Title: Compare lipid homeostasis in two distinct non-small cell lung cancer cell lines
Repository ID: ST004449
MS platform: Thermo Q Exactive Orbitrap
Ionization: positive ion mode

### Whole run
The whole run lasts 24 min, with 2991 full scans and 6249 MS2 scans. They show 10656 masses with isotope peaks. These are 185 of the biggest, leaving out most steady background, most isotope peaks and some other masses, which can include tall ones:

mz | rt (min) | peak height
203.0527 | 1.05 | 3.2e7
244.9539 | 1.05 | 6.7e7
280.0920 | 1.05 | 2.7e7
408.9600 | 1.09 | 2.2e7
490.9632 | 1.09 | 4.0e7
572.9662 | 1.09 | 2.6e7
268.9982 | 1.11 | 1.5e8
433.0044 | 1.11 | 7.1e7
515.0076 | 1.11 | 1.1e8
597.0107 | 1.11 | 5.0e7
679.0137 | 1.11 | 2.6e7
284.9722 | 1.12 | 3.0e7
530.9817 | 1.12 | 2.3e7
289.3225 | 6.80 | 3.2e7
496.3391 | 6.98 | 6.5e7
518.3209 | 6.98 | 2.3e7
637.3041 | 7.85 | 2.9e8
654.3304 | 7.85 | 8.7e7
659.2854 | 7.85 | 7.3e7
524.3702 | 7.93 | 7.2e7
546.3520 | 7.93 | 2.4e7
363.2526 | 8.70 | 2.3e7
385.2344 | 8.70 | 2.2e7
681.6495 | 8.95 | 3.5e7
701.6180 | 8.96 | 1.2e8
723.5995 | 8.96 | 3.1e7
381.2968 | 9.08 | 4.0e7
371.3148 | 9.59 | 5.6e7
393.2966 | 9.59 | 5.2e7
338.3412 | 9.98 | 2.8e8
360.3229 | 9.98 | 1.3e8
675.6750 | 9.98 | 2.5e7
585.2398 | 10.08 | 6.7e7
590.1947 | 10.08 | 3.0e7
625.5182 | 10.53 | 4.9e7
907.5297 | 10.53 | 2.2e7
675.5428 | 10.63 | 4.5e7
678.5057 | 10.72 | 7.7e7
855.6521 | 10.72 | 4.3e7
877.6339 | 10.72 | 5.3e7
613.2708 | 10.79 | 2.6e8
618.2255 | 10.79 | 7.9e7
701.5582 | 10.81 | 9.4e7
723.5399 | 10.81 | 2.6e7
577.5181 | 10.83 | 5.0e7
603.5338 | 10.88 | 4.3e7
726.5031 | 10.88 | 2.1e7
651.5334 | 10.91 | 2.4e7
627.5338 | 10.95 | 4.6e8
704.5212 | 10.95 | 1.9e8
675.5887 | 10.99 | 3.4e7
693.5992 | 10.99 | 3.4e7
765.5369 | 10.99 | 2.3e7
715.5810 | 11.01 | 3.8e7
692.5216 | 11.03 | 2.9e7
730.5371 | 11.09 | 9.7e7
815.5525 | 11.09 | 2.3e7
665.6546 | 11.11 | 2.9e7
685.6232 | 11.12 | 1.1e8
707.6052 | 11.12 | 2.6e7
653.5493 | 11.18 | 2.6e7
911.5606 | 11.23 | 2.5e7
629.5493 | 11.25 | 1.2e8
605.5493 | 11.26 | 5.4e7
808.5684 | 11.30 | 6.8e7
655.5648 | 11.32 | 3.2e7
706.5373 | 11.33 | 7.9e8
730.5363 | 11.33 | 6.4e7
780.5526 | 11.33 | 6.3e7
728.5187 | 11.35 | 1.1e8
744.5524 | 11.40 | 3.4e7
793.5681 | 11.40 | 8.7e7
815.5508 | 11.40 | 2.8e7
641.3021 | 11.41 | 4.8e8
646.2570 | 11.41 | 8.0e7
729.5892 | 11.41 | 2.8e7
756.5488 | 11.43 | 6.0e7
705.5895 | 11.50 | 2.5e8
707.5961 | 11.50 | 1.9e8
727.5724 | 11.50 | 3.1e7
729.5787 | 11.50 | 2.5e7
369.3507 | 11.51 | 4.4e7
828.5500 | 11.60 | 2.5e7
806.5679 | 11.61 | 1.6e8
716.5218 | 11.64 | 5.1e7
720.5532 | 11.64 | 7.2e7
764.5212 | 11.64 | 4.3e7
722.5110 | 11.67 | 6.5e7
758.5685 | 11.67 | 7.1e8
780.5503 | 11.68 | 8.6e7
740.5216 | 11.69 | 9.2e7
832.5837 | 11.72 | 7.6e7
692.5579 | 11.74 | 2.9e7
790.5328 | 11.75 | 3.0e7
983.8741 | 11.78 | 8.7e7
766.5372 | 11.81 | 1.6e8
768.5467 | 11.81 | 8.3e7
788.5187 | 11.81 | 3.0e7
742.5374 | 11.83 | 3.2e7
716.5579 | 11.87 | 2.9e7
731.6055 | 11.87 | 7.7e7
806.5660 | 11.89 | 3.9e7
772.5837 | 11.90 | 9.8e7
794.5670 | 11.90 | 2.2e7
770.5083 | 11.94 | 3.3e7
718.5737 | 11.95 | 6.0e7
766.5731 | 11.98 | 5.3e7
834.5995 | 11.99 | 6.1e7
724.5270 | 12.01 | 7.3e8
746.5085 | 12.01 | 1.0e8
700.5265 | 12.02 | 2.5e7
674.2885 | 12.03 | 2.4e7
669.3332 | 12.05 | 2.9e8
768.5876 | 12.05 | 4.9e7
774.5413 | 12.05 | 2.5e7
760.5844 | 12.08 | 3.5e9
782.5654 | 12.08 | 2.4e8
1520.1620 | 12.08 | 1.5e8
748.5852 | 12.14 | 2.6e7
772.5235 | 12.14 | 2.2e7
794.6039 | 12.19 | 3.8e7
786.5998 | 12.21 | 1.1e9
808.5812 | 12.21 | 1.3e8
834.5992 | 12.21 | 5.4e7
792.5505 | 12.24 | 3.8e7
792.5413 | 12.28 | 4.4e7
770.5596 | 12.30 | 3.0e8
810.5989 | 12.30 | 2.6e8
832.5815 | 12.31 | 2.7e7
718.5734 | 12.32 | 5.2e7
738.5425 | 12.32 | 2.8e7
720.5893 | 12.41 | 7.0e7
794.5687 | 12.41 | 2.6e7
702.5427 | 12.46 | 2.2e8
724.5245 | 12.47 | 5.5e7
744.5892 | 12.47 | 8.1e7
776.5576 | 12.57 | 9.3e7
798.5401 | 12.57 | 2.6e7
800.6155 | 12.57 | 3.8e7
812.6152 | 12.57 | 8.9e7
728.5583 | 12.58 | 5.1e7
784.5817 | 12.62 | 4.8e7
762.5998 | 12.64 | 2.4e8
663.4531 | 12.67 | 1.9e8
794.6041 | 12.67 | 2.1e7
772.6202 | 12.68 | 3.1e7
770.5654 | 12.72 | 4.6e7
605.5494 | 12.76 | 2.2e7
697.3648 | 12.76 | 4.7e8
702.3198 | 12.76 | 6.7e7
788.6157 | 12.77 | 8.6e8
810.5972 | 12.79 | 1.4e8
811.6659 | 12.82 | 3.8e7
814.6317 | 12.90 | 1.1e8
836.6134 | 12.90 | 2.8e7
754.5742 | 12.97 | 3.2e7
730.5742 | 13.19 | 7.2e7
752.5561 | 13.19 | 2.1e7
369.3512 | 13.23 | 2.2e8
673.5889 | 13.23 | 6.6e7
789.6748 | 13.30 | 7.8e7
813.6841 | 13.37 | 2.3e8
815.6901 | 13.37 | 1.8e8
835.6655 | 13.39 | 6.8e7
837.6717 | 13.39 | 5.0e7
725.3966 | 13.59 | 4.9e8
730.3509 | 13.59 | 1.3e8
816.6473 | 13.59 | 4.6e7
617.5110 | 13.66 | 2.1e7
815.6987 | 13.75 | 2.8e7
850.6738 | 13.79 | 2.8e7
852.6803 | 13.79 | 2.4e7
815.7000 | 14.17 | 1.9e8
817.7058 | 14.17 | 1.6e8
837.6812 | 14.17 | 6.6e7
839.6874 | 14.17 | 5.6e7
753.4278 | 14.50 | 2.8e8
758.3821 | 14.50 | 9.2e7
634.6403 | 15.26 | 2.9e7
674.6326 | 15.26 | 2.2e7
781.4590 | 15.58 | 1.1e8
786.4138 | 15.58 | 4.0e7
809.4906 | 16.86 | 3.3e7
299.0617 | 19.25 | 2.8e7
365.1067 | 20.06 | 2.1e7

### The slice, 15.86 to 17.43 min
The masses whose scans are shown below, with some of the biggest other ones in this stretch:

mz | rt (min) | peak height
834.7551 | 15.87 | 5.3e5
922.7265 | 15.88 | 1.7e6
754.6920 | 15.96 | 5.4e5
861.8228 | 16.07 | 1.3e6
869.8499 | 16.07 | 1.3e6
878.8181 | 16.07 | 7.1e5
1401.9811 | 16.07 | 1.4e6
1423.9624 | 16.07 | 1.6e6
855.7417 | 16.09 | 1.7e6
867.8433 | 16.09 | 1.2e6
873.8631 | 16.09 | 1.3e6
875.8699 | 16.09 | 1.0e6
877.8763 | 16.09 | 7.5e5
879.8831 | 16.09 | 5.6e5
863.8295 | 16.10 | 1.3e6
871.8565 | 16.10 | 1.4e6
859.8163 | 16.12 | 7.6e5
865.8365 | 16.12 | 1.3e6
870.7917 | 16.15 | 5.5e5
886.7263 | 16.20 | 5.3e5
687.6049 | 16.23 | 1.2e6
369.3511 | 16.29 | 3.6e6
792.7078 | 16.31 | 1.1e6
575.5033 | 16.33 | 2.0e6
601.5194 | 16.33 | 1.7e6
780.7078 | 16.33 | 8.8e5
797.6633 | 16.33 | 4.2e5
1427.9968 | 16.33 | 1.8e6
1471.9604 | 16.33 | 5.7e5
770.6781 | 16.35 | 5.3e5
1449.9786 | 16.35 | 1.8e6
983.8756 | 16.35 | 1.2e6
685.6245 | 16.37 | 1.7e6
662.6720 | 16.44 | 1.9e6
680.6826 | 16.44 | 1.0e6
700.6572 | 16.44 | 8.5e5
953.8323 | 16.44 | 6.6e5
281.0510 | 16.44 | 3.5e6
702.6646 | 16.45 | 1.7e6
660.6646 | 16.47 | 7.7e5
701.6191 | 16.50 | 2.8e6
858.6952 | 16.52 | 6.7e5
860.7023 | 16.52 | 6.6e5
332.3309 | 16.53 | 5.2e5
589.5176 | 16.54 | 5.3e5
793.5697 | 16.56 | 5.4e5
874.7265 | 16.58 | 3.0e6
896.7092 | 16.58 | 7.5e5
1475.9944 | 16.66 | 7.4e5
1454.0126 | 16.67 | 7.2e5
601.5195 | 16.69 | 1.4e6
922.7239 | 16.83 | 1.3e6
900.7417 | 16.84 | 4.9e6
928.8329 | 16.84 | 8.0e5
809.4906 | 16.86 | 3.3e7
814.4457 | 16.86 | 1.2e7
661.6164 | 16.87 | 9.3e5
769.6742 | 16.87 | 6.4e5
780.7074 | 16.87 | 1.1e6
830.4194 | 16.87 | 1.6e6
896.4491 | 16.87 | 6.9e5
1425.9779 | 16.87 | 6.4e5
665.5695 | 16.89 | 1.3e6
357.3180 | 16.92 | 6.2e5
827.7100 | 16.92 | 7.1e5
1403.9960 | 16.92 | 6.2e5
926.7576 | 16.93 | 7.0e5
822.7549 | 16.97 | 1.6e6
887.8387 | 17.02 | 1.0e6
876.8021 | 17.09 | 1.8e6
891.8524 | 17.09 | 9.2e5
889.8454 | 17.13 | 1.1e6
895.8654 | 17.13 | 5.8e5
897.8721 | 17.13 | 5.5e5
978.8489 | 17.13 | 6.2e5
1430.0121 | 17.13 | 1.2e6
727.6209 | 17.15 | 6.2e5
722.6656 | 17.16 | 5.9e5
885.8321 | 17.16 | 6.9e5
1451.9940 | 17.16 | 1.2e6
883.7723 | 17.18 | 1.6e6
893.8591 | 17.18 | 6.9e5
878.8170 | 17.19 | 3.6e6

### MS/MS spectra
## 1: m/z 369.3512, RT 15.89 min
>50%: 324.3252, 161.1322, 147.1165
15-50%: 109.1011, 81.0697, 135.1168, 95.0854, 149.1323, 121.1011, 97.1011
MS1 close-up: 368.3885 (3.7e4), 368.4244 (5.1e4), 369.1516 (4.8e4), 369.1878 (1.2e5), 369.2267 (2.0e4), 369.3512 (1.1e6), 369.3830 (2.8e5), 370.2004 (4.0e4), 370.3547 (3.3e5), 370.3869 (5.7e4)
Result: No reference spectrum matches. No confident formula. Fragments with one fitting formula: 161.1322 C12H17+, 149.1323 C11H17+, 147.1165 C11H15+, 135.1168 C10H15+, 121.1011 C9H13+, 109.1011 C8H13+, 97.1011 C7H13+, 95.0854 C7H11+, 81.0697 C6H9+.

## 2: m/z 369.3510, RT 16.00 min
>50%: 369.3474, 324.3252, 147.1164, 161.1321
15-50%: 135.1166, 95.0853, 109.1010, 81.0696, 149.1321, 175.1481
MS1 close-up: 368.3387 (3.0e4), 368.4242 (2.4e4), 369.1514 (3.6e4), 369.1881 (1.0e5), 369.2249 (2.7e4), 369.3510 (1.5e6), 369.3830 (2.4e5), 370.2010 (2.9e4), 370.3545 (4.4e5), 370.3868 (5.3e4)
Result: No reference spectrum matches. No confident formula. Fragments with one fitting formula: 161.1321 C12H17+, 149.1321 C11H17+, 147.1164 C11H15+, 135.1166 C10H15+, 109.1010 C8H13+, 95.0853 C7H11+, 81.0696 C6H9+.

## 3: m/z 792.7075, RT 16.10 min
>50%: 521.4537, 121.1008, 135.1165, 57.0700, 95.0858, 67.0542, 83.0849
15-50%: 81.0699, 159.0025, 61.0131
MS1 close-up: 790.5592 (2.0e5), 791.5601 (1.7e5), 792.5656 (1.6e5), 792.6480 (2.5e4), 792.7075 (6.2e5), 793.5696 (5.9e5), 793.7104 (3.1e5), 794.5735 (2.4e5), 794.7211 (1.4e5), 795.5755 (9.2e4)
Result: C49H94NO6+; most likely C49H90O6 as [M+NH4]+. No structure assigned.
Annotated peaks: 57.0700 C4H9+; 67.0542 C5H7+; 81.0699 C6H9+; 83.0849 C6H11+; 95.0858 C7H11+; 121.1008 C9H13+; 135.1165 C10H15+; 521.4537 C33H61O4+

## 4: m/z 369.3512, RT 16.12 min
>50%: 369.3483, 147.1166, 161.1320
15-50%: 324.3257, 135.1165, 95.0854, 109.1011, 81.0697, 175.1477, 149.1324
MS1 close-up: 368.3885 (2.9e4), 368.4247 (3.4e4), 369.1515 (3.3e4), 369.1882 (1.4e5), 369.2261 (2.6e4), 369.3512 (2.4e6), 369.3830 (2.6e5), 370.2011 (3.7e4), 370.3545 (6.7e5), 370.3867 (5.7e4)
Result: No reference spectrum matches. No confident formula. Fragments with one fitting formula: 161.1320 C12H17+, 149.1324 C11H17+, 147.1166 C11H15+, 135.1165 C10H15+, 109.1011 C8H13+, 95.0854 C7H11+, 81.0697 C6H9+.

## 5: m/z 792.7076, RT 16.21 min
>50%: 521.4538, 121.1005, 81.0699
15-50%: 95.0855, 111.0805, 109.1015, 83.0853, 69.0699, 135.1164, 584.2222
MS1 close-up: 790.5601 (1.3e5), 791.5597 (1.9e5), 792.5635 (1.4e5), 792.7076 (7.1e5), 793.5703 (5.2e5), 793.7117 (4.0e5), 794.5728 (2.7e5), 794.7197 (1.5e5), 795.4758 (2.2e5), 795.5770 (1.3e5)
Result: C49H94NO6+; most likely C49H90O6 as [M+NH4]+. No structure assigned. Class: Glycerolipids.
Annotated peaks: 69.0699 C5H9+; 81.0699 C6H9+; 83.0853 C6H11+; 95.0855 C7H11+; 109.1015 C8H13+; 111.0805 C7H11O+; 121.1005 C9H13+; 135.1164 C10H15+; 521.4538 C33H61O4+

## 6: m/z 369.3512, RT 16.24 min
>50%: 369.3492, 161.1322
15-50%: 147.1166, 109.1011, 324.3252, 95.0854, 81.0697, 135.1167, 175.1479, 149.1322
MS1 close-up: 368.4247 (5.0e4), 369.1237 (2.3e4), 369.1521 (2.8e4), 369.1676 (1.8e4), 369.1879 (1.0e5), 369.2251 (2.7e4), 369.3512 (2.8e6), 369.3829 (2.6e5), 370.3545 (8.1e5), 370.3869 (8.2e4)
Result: Ion formula C27H45+; adduct and structure open. Class: Steroids and steroid derivatives.
Annotated peaks: 81.0697 C6H9+; 95.0854 C7H11+; 109.1011 C8H13+; 135.1167 C10H15+; 147.1166 C11H15+; 149.1322 C11H17+; 161.1322 C12H17+; 175.1479 C13H19+; 369.3492 precursor

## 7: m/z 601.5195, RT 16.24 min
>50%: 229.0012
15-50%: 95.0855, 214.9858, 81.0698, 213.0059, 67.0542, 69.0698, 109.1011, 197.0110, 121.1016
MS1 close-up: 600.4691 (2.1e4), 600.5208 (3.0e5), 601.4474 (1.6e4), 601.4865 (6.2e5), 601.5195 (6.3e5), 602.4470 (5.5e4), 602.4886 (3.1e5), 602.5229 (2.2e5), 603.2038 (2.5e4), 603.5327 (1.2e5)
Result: Ion formula C39H69O4+; adduct and structure open. A better scan would help confirm this. The spectrum may be mixed.

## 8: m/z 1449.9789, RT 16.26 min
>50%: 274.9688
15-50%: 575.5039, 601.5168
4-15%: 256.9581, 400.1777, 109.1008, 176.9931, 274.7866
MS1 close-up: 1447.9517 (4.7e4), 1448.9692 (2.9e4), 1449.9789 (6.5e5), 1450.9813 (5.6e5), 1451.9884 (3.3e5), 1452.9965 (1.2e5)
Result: Probably CL 70:5, C79H144O17P2, as [M+Na]+. Another ion of the same compound would help confirm this.
Annotated peaks: 109.1008 C8H13+; 256.9581 C3H8NaO8P2+; 274.9688 C3H10NaO9P2+

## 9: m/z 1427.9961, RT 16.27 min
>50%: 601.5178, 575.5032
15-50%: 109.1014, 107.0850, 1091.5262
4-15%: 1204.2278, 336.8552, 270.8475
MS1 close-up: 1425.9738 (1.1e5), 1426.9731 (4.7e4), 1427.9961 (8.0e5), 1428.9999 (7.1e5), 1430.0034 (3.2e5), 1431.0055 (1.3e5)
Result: Appears at about the same time as scan 8, and together they fit one molecule, C79H144O17P2, as [M+Na]+ there and [M+H]+ here. The ion is then C79H145O17P2+.

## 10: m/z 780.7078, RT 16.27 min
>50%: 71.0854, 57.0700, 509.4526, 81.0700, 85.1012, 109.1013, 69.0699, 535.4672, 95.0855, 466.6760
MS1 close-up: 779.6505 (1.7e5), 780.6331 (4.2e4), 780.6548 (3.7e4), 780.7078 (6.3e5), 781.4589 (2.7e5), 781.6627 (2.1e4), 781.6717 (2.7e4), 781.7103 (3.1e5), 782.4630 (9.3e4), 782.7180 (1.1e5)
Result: C48H94NO6+; most likely C48H90O6 as [M+NH4]+. No structure assigned. Class: Glycerolipids. A better scan would help confirm this.
Annotated peaks: 57.0700 C4H9+; 69.0699 C5H9+; 71.0854 C5H11+; 81.0700 C6H9+; 85.1012 C6H13+; 95.0855 C7H11+; 109.1013 C8H13+

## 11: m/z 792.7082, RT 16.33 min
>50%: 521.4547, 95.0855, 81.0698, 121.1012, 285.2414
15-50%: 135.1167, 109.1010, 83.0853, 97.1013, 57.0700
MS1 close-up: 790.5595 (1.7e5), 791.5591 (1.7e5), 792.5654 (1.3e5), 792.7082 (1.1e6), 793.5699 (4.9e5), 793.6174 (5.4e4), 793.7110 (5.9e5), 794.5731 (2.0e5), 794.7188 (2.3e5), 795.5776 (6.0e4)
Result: Ion formula C49H94NO6+; adduct and structure open. Class: Glycerolipids.
Annotated peaks: 57.0700 C4H9+; 81.0698 C6H9+; 83.0853 C6H11+; 95.0855 C7H11+; 97.1013 C7H13+; 109.1010 C8H13+; 121.1012 C9H13+; 135.1167 C10H15+; 285.2414 C17H33O3+; 521.4547 C33H61O4+

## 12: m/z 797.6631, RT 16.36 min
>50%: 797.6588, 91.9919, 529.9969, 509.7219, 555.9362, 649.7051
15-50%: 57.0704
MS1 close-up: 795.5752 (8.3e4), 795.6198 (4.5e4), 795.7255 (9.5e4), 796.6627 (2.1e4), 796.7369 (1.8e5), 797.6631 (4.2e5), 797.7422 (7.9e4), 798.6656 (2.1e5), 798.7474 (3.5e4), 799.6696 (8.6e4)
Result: This mass peaks at the same time as that of scan 3, and together they fit one molecule, C49H90O6, as [M+NH4]+ there and [M+Na]+ here. That would make the ion C49H90NaO6+.

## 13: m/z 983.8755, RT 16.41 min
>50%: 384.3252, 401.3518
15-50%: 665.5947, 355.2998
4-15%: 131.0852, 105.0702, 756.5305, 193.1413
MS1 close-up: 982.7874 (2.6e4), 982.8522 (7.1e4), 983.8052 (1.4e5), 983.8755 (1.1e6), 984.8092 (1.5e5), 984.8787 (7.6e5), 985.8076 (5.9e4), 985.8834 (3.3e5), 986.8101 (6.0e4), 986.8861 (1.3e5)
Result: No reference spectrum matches. No confident formula. Fragments with one fitting formula: 131.0852 C10H11+, 105.0702 C8H9+.

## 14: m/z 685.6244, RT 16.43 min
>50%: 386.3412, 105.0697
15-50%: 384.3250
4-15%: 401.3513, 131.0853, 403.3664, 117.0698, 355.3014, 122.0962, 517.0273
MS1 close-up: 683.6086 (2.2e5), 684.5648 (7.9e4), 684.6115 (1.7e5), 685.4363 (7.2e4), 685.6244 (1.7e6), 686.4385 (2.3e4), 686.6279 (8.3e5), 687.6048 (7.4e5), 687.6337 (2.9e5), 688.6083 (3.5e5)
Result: Ion formula probably C44H81N2O3+.
Annotated peaks: 105.0697 C8H9+; 117.0698 C9H9+; 122.0962 C8H12N+; 131.0853 C10H11+; 384.3250 C26H42NO+; 386.3412 C26H44NO+; 401.3513 C26H45N2O+; 403.3664 C26H47N2O+
Possible structures for C44H80N2O3 [M+H]+ (probability): 0.15 CCCCCCCCCCCCCCCCCC(=O)NCc1cccc(CNC(=O)CCCCCCCCCCC(O)CCCCCC)c1; 0.04 CCCCCCCCCCCCCCCCCC(=O)NCc1ccc(CNC(=O)CCCCCCCCCCC(O)CCCCCC)cc1 (in silico); 0.81 not listed

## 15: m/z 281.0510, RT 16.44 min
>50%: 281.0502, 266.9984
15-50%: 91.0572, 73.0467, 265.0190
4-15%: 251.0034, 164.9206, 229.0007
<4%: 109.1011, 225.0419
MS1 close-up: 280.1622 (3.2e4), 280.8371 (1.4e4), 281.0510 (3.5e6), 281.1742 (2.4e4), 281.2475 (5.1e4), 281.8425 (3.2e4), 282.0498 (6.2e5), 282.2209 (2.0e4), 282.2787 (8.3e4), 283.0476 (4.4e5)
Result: Likely siloxane background ion.

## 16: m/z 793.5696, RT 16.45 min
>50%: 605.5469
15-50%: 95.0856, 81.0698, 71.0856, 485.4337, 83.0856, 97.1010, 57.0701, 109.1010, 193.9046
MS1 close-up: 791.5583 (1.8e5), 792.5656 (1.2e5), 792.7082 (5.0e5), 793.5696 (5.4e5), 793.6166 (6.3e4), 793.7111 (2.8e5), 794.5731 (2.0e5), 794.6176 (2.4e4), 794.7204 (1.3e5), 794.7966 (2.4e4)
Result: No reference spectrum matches. No confident formula. Fragments with one fitting formula: 109.1010 C8H13+, 97.1010 C7H13+, 95.0856 C7H11+, 83.0856 C6H11+, 81.0698 C6H9+, 71.0856 C5H11+, 57.0701 C4H9+.

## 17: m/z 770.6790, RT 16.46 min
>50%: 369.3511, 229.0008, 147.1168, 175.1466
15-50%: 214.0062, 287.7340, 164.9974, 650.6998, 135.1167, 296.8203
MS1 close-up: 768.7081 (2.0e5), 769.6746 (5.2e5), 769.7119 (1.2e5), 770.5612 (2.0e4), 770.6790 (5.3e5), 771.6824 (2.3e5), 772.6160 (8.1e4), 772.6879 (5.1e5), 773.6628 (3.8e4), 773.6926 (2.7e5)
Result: A weak lead: CE 26:6, C53H84O2, [M+NH4]+. Much of the strong signal is not assigned to this ion.

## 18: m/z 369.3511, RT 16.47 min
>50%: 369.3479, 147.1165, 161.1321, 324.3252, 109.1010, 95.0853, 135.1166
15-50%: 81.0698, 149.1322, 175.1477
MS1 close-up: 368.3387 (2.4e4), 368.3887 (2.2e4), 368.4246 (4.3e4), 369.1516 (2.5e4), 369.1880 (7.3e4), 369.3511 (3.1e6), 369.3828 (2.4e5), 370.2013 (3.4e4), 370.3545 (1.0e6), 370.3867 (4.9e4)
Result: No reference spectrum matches. No confident formula. Fragments with one fitting formula: 161.1321 C12H17+, 149.1322 C11H17+, 147.1165 C11H15+, 135.1166 C10H15+, 109.1010 C8H13+, 95.0853 C7H11+, 81.0698 C6H9+.

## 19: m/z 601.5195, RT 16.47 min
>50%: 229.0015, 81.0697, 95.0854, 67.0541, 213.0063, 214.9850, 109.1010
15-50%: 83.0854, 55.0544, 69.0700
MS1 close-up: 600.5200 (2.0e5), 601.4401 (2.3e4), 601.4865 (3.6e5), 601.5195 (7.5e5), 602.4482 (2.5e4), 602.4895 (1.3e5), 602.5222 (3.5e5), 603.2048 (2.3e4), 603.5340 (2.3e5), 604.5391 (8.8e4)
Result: Ion formula C39H69O4+; adduct and structure open. Class: Glycerolipids. A better scan would help confirm this.
Annotated peaks: 55.0544 C4H7+; 67.0541 C5H7+; 69.0700 C5H9+; 81.0697 C6H9+; 83.0854 C6H11+; 95.0854 C7H11+; 109.1010 C8H13+

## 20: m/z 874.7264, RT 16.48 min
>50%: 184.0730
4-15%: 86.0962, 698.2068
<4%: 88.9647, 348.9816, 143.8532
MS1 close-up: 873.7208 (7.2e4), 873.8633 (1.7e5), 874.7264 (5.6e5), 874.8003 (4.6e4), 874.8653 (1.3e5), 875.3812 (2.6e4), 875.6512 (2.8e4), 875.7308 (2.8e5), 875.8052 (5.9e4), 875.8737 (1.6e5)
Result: phosphatidylcholine; PC 42:0; C50H100NO8P; [M+H]+. Sum composition; the individual chains are not resolved.
Annotated peaks: 86.0962 C5H12N+; 184.0730 C5H15NO4P+

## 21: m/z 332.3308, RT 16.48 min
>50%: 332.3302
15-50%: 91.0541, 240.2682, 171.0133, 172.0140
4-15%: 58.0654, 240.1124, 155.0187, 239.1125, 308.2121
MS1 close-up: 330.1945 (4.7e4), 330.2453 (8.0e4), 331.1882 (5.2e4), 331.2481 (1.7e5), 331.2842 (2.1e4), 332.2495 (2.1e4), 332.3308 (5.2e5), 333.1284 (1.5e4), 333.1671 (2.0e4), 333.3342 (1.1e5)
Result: Benzyl-dimethyl-tetradecylammonium, CCCCCCCCCCCCCC[N+](C)(C)Cc1ccccc1 or a close isomer (C23H42N, [M]+). Class: Benzene and substituted derivatives.
Annotated peaks: 58.0654 C3H8N+; 91.0541 C7H7+; 240.2682 C16H34N+; 332.3302 precursor
Possible structures for C23H42N [M]+ (probability): 0.48 Benzyl-dimethyl-tetradecylammonium, CCCCCCCCCCCCCC[N+](C)(C)Cc1ccccc1; 0.52 not listed

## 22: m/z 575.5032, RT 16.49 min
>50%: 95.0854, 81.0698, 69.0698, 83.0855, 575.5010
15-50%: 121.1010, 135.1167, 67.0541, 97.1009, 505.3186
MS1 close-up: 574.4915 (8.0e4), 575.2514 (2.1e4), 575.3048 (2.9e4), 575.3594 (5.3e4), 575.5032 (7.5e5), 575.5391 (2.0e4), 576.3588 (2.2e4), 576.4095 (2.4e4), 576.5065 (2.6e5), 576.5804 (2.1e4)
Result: C37H67O4+; most likely C37H68O5 as [M+H-H2O]+. No structure assigned.
Annotated peaks: 67.0541 C5H7+; 69.0698 C5H9+; 81.0698 C6H9+; 83.0855 C6H11+; 95.0854 C7H11+; 97.1009 C7H13+; 121.1010 C9H13+; 135.1167 C10H15+; 575.5010 precursor

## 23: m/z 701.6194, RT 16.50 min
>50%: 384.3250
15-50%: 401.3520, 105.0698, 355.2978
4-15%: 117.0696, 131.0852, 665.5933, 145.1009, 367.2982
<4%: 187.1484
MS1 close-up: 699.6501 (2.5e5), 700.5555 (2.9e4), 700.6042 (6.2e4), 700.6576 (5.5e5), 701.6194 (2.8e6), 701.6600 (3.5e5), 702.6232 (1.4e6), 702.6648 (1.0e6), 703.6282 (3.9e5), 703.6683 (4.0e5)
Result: Ion formula probably C44H81N2O4+. Class: Fatty Acyls.
Annotated peaks: 105.0698 C8H9+; 117.0696 C9H9+; 131.0852 C10H11+; 145.1009 C11H13+; 355.2978 C25H39O+; 367.2982 C26H39O+; 384.3250 C26H42NO+; 401.3520 C26H45N2O+
Possible structures for C44H80N2O4 [M+H]+ (probability): 0.47 CCCCCCC(O)CCCCCCCCCCC(=O)NCc1cccc(CNC(=O)CCCCCCCCCCC(O)CCCCCC)c1; 0.53 not listed

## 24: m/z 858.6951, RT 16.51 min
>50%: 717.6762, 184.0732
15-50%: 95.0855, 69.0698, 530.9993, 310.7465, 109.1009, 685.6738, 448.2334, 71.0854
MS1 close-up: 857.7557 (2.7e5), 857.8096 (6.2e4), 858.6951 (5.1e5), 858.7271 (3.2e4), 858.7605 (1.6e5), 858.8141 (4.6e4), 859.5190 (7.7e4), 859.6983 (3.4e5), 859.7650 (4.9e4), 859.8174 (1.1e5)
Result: Ion formula C49H97NO8P+; adduct and structure open. Class: Glycerophospholipids.
Annotated peaks: 69.0698 C5H9+; 71.0854 C5H11+; 95.0855 C7H11+; 109.1009 C8H13+; 184.0732 C5H15NO4P+; 717.6762 C47H89O4+

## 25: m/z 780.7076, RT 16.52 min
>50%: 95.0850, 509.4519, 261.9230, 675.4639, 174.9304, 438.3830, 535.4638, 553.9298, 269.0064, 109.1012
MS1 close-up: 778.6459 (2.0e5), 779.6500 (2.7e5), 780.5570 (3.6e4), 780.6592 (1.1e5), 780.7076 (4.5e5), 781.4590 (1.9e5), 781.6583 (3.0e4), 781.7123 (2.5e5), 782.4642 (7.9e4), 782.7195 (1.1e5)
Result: Ion formula probably C48H94NO6+.

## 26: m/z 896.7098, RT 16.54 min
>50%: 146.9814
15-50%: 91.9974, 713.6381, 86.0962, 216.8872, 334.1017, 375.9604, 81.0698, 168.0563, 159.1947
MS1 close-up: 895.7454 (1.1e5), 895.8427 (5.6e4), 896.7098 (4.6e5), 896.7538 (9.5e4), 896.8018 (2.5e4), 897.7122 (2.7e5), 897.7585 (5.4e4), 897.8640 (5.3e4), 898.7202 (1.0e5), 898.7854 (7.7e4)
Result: Elutes with scan 20, and the two masses fit one molecule, C50H100NO8P, as [M+H]+ there and [M+Na]+ here. Probably PC 42:0, C50H100NO8P, as [M+Na]+. Another ion of the same compound would help confirm this.
Annotated peaks: 81.0698 C6H9+; 86.0962 C5H12N+; 91.9974 CH2NO4+; 146.9814 C2H5NaO4P+; 334.1017 C11H22NNaO7P+; 713.6381 C45H86NaO4+

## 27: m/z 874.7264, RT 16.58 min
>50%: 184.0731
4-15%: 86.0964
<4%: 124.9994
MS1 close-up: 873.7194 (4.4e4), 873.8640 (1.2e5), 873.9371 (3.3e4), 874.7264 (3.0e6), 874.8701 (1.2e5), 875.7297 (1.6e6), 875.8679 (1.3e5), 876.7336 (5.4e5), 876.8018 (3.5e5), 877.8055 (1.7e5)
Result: Lipid: PC 42:0 (C50H100NO8P, [M+H]+). Only the total of carbons and double bonds is known.
Annotated peaks: 86.0964 C5H12N+; 184.0731 C5H15NO4P+

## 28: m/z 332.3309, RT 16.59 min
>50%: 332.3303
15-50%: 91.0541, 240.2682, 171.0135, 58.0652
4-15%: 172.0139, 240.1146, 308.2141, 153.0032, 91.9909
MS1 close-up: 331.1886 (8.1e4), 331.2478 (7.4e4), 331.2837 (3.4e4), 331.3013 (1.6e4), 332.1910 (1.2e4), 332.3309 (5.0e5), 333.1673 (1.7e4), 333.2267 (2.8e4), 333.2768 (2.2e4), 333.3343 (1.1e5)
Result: Benzyl-dimethyl-tetradecylammonium, CCCCCCCCCCCCCC[N+](C)(C)Cc1ccccc1 or a close isomer (C23H42N, [M]+). Class: Benzene and substituted derivatives.
Annotated peaks: 58.0652 C3H8N+; 91.0541 C7H7+; 240.2682 C16H34N+; 332.3303 precursor
Possible structures for C23H42N [M]+ (probability): 0.48 Benzyl-dimethyl-tetradecylammonium, CCCCCCCCCCCCCC[N+](C)(C)Cc1ccccc1; 0.52 not listed

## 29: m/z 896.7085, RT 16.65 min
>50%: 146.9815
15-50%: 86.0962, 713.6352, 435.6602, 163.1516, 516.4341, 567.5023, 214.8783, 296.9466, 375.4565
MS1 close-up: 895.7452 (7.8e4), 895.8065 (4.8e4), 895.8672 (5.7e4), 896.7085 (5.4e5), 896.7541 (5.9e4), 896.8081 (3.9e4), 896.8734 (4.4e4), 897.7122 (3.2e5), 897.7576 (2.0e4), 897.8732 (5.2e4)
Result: Elutes with scan 20, and together they fit one molecule, C50H100NO8P, as [M+H]+ there and [M+Na]+ here. Lipid PC 42:0 (C50H100NO8P, [M+Na]+); chains and positions are not fixed. Another ion of the same compound would help confirm this.
Annotated peaks: 86.0962 C5H12N+; 146.9815 C2H5NaO4P+

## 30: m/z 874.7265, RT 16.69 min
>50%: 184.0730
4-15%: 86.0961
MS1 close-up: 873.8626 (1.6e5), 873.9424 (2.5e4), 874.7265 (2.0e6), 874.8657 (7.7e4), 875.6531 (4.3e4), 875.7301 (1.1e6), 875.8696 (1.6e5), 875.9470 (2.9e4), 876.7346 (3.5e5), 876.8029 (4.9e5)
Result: [M+H]+ of PC 42:0, C50H100NO8P (rule-based lipid annotation). Only the total of carbons and double bonds is known.
Annotated peaks: 86.0961 C5H12N+; 184.0730 C5H15NO4P+

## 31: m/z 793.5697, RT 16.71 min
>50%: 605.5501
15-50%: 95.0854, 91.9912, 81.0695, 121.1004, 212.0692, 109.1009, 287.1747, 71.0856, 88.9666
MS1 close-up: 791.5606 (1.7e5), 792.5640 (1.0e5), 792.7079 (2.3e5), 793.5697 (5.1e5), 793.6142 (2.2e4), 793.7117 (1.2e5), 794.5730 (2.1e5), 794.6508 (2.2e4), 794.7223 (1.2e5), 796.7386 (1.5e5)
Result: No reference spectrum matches. No confident formula. Fragments with one fitting formula: 121.1004 C9H13+, 109.1009 C8H13+, 95.0854 C7H11+, 81.0695 C6H9+, 71.0856 C5H11+.

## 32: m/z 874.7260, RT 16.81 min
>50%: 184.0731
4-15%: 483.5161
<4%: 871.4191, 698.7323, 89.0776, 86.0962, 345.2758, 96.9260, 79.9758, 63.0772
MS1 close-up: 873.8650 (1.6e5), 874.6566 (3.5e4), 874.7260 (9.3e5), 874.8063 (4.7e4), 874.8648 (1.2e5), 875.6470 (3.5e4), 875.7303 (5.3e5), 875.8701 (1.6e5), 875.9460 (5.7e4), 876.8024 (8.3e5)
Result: Level 3: PC 42:0 | C50H100NO8P | [M+H]+. Only the total of carbons and double bonds is known.
Annotated peaks: 184.0731 C5H15NO4P+

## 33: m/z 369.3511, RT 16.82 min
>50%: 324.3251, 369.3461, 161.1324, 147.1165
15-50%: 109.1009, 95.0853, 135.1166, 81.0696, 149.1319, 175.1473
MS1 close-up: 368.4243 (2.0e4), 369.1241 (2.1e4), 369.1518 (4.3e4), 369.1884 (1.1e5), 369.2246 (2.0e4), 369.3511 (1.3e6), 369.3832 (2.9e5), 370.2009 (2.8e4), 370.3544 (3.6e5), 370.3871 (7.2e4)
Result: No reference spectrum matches. No confident formula. Fragments with one fitting formula: 161.1324 C12H17+, 149.1319 C11H17+, 147.1165 C11H15+, 135.1166 C10H15+, 109.1009 C8H13+, 95.0853 C7H11+, 81.0696 C6H9+.

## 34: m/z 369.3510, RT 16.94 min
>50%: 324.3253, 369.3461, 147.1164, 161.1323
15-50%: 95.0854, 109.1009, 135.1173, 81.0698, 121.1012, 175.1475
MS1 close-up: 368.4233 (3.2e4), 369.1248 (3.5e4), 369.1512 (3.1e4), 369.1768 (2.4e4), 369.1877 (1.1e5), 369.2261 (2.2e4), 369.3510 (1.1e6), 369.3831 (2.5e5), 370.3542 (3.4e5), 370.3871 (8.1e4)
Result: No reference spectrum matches. No confident formula. Fragments with one fitting formula: 161.1323 C12H17+, 147.1164 C11H15+, 121.1012 C9H13+, 109.1009 C8H13+, 95.0854 C7H11+, 81.0698 C6H9+.

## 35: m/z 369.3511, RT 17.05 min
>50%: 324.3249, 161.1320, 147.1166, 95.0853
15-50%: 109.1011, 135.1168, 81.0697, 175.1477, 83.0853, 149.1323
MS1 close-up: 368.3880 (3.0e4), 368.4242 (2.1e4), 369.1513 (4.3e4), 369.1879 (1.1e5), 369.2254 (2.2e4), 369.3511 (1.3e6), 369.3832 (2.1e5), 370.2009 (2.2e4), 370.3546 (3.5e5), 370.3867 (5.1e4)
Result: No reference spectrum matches. No confident formula. Fragments with one fitting formula: 161.1320 C12H17+, 149.1323 C11H17+, 147.1166 C11H15+, 135.1168 C10H15+, 109.1011 C8H13+, 95.0853 C7H11+, 83.0853 C6H11+, 81.0697 C6H9+.

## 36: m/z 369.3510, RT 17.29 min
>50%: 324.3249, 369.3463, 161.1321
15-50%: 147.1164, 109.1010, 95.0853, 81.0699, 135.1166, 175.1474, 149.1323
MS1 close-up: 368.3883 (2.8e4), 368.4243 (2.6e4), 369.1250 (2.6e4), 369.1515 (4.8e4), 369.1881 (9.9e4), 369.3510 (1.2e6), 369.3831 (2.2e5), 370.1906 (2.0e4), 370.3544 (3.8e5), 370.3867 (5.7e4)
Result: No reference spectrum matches. No confident formula. Fragments with one fitting formula: 161.1321 C12H17+, 149.1323 C11H17+, 147.1164 C11H15+, 135.1166 C10H15+, 109.1010 C8H13+, 95.0853 C7H11+, 81.0699 C6H9+.

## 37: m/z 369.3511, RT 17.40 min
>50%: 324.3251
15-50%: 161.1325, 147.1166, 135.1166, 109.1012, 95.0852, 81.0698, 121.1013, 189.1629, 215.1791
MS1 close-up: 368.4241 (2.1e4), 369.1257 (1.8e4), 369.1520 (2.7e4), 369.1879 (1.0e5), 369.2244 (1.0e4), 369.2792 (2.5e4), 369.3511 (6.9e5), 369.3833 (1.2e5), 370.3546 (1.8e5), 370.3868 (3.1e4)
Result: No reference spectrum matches. No confident formula. Fragments with one fitting formula: 161.1325 C12H17+, 147.1166 C11H15+, 135.1166 C10H15+, 121.1013 C9H13+, 109.1012 C8H13+, 95.0852 C7H11+, 81.0698 C6H9+.

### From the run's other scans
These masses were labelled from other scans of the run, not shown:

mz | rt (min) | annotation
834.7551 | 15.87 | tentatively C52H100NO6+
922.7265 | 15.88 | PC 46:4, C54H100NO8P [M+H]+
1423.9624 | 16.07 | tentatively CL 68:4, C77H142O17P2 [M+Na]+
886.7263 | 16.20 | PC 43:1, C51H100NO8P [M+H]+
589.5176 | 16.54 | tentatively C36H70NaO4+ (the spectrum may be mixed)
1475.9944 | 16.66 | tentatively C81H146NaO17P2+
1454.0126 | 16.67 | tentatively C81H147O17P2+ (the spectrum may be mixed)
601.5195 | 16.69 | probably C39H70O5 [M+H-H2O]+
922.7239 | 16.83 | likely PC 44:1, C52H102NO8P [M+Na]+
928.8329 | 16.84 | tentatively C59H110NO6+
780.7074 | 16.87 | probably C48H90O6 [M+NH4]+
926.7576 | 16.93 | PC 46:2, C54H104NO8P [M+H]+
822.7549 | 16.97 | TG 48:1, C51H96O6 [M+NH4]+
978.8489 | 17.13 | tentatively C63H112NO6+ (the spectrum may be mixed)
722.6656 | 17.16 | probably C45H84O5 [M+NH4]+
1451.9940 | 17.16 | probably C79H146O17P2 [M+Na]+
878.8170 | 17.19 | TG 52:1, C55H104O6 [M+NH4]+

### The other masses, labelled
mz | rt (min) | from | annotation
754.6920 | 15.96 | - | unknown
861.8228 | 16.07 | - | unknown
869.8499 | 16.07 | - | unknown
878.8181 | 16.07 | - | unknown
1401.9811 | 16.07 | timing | probably [M+H]+ of the molecule that gives 1423.9624 (tentatively CL 68:4)
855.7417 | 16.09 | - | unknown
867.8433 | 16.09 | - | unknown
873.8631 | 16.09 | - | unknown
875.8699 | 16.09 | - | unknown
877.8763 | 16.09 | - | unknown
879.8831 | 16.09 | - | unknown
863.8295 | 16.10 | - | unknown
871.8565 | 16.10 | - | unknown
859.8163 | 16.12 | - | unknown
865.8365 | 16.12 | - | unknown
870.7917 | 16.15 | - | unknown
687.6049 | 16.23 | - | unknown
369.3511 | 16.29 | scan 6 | C27H45+
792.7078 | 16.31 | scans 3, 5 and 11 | probably C49H90O6 [M+NH4]+
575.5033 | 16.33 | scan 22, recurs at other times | probably C37H68O5 [M+H-H2O]+ (perhaps background, or a peak's tail)
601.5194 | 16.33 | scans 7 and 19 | probably C39H69O4+ (the spectrum may be mixed)
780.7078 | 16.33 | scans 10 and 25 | probably C48H90O6 [M+NH4]+
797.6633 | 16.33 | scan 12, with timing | probably [M+Na]+ of the molecule that gives 792.7078 (C49H90O6)
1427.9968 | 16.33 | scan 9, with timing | probably [M+H]+ of the molecule that gives 1449.9786 (likely CL 70:5)
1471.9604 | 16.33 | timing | probably [M+2Na-H]+ of the molecule that gives 1449.9786 (likely CL 70:5)
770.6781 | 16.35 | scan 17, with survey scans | probably an isotope peak of 769.6742, and not the ion that its scan alone suggests
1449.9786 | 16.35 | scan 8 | likely CL 70:5, C79H144O17P2 [M+Na]+
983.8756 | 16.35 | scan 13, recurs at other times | unknown (perhaps background, or a peak's tail)
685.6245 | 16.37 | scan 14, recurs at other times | tentatively C44H81N2O3+ (perhaps background, or a peak's tail)
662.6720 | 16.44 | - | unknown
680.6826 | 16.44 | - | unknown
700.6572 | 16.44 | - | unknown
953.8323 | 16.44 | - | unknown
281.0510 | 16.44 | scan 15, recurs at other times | probably a siloxane background ion (perhaps background, or a peak's tail)
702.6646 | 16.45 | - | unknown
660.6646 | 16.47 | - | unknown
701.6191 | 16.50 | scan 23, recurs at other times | tentatively C44H81N2O4+ (perhaps background, or a peak's tail)
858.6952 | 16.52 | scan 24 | C49H97NO8P+
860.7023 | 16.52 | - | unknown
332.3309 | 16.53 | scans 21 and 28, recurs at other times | Benzyl-dimethyl-tetradecylammonium or an isomer, C23H42N [M]+, usually a lab contaminant (perhaps background, or a peak's tail)
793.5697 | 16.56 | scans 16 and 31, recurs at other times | unknown (perhaps background, or a peak's tail)
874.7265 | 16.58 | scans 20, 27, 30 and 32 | PC 42:0, C50H100NO8P [M+H]+
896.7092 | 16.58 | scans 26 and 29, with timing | probably [M+Na]+ of the molecule that gives 874.7265 (PC 42:0)
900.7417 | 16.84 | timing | probably [M+H]+ of the molecule that gives 922.7239 (likely PC 44:1)
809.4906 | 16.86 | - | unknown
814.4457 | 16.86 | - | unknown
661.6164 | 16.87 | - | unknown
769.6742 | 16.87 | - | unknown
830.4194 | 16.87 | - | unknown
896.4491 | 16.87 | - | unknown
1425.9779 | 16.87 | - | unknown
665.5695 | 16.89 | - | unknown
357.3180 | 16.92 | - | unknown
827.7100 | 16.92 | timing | probably [M+Na]+ of the molecule that gives 822.7549 (TG 48:1)
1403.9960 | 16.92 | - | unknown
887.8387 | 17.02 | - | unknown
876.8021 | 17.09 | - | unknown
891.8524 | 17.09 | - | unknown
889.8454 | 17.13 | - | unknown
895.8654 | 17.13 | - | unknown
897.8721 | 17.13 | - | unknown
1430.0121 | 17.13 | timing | probably [M+H]+ of the molecule that gives 1451.9940 (C79H146O17P2)
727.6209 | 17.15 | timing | probably [M+Na]+ of the molecule that gives 722.6656 (C45H84O5)
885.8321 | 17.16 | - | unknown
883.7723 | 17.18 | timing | probably [M+Na]+ of the molecule that gives 878.8170 (TG 52:1)
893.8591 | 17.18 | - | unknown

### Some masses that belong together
- At 16.07 min, 2 masses probably come from one molecule, tentatively CL 68:4 (C77H142O17P2): 1423.9624 [M+Na]+ and 1401.9811 [M+H]+.
- At 16.31 min, 2 masses probably come from one molecule, C49H90O6: 792.7078 [M+NH4]+ and 797.6633 [M+Na]+.
- At 16.35 min, 3 masses probably come from one molecule, likely CL 70:5 (C79H144O17P2): 1449.9786 [M+Na]+, 1427.9968 [M+H]+ and 1471.9604 [M+2Na-H]+.
- At 16.58 min, 2 masses probably come from one molecule, PC 42:0 (C50H100NO8P): 874.7265 [M+H]+ and 896.7092 [M+Na]+.
- At 16.83 min, 2 masses probably come from one molecule, likely PC 44:1 (C52H102NO8P): 922.7239 [M+Na]+ and 900.7417 [M+H]+.
- At 16.97 min, 2 masses probably come from one molecule, TG 48:1 (C51H96O6): 822.7549 [M+NH4]+ and 827.7100 [M+Na]+.
- At 17.16 min, 2 masses probably come from one molecule, C79H146O17P2: 1451.9940 [M+Na]+ and 1430.0121 [M+H]+.
- At 17.16 min, 2 masses probably come from one molecule, C45H84O5: 722.6656 [M+NH4]+ and 727.6209 [M+Na]+.
- At 17.19 min, 2 masses probably come from one molecule, TG 52:1 (C55H104O6): 878.8170 [M+NH4]+ and 883.7723 [M+Na]+.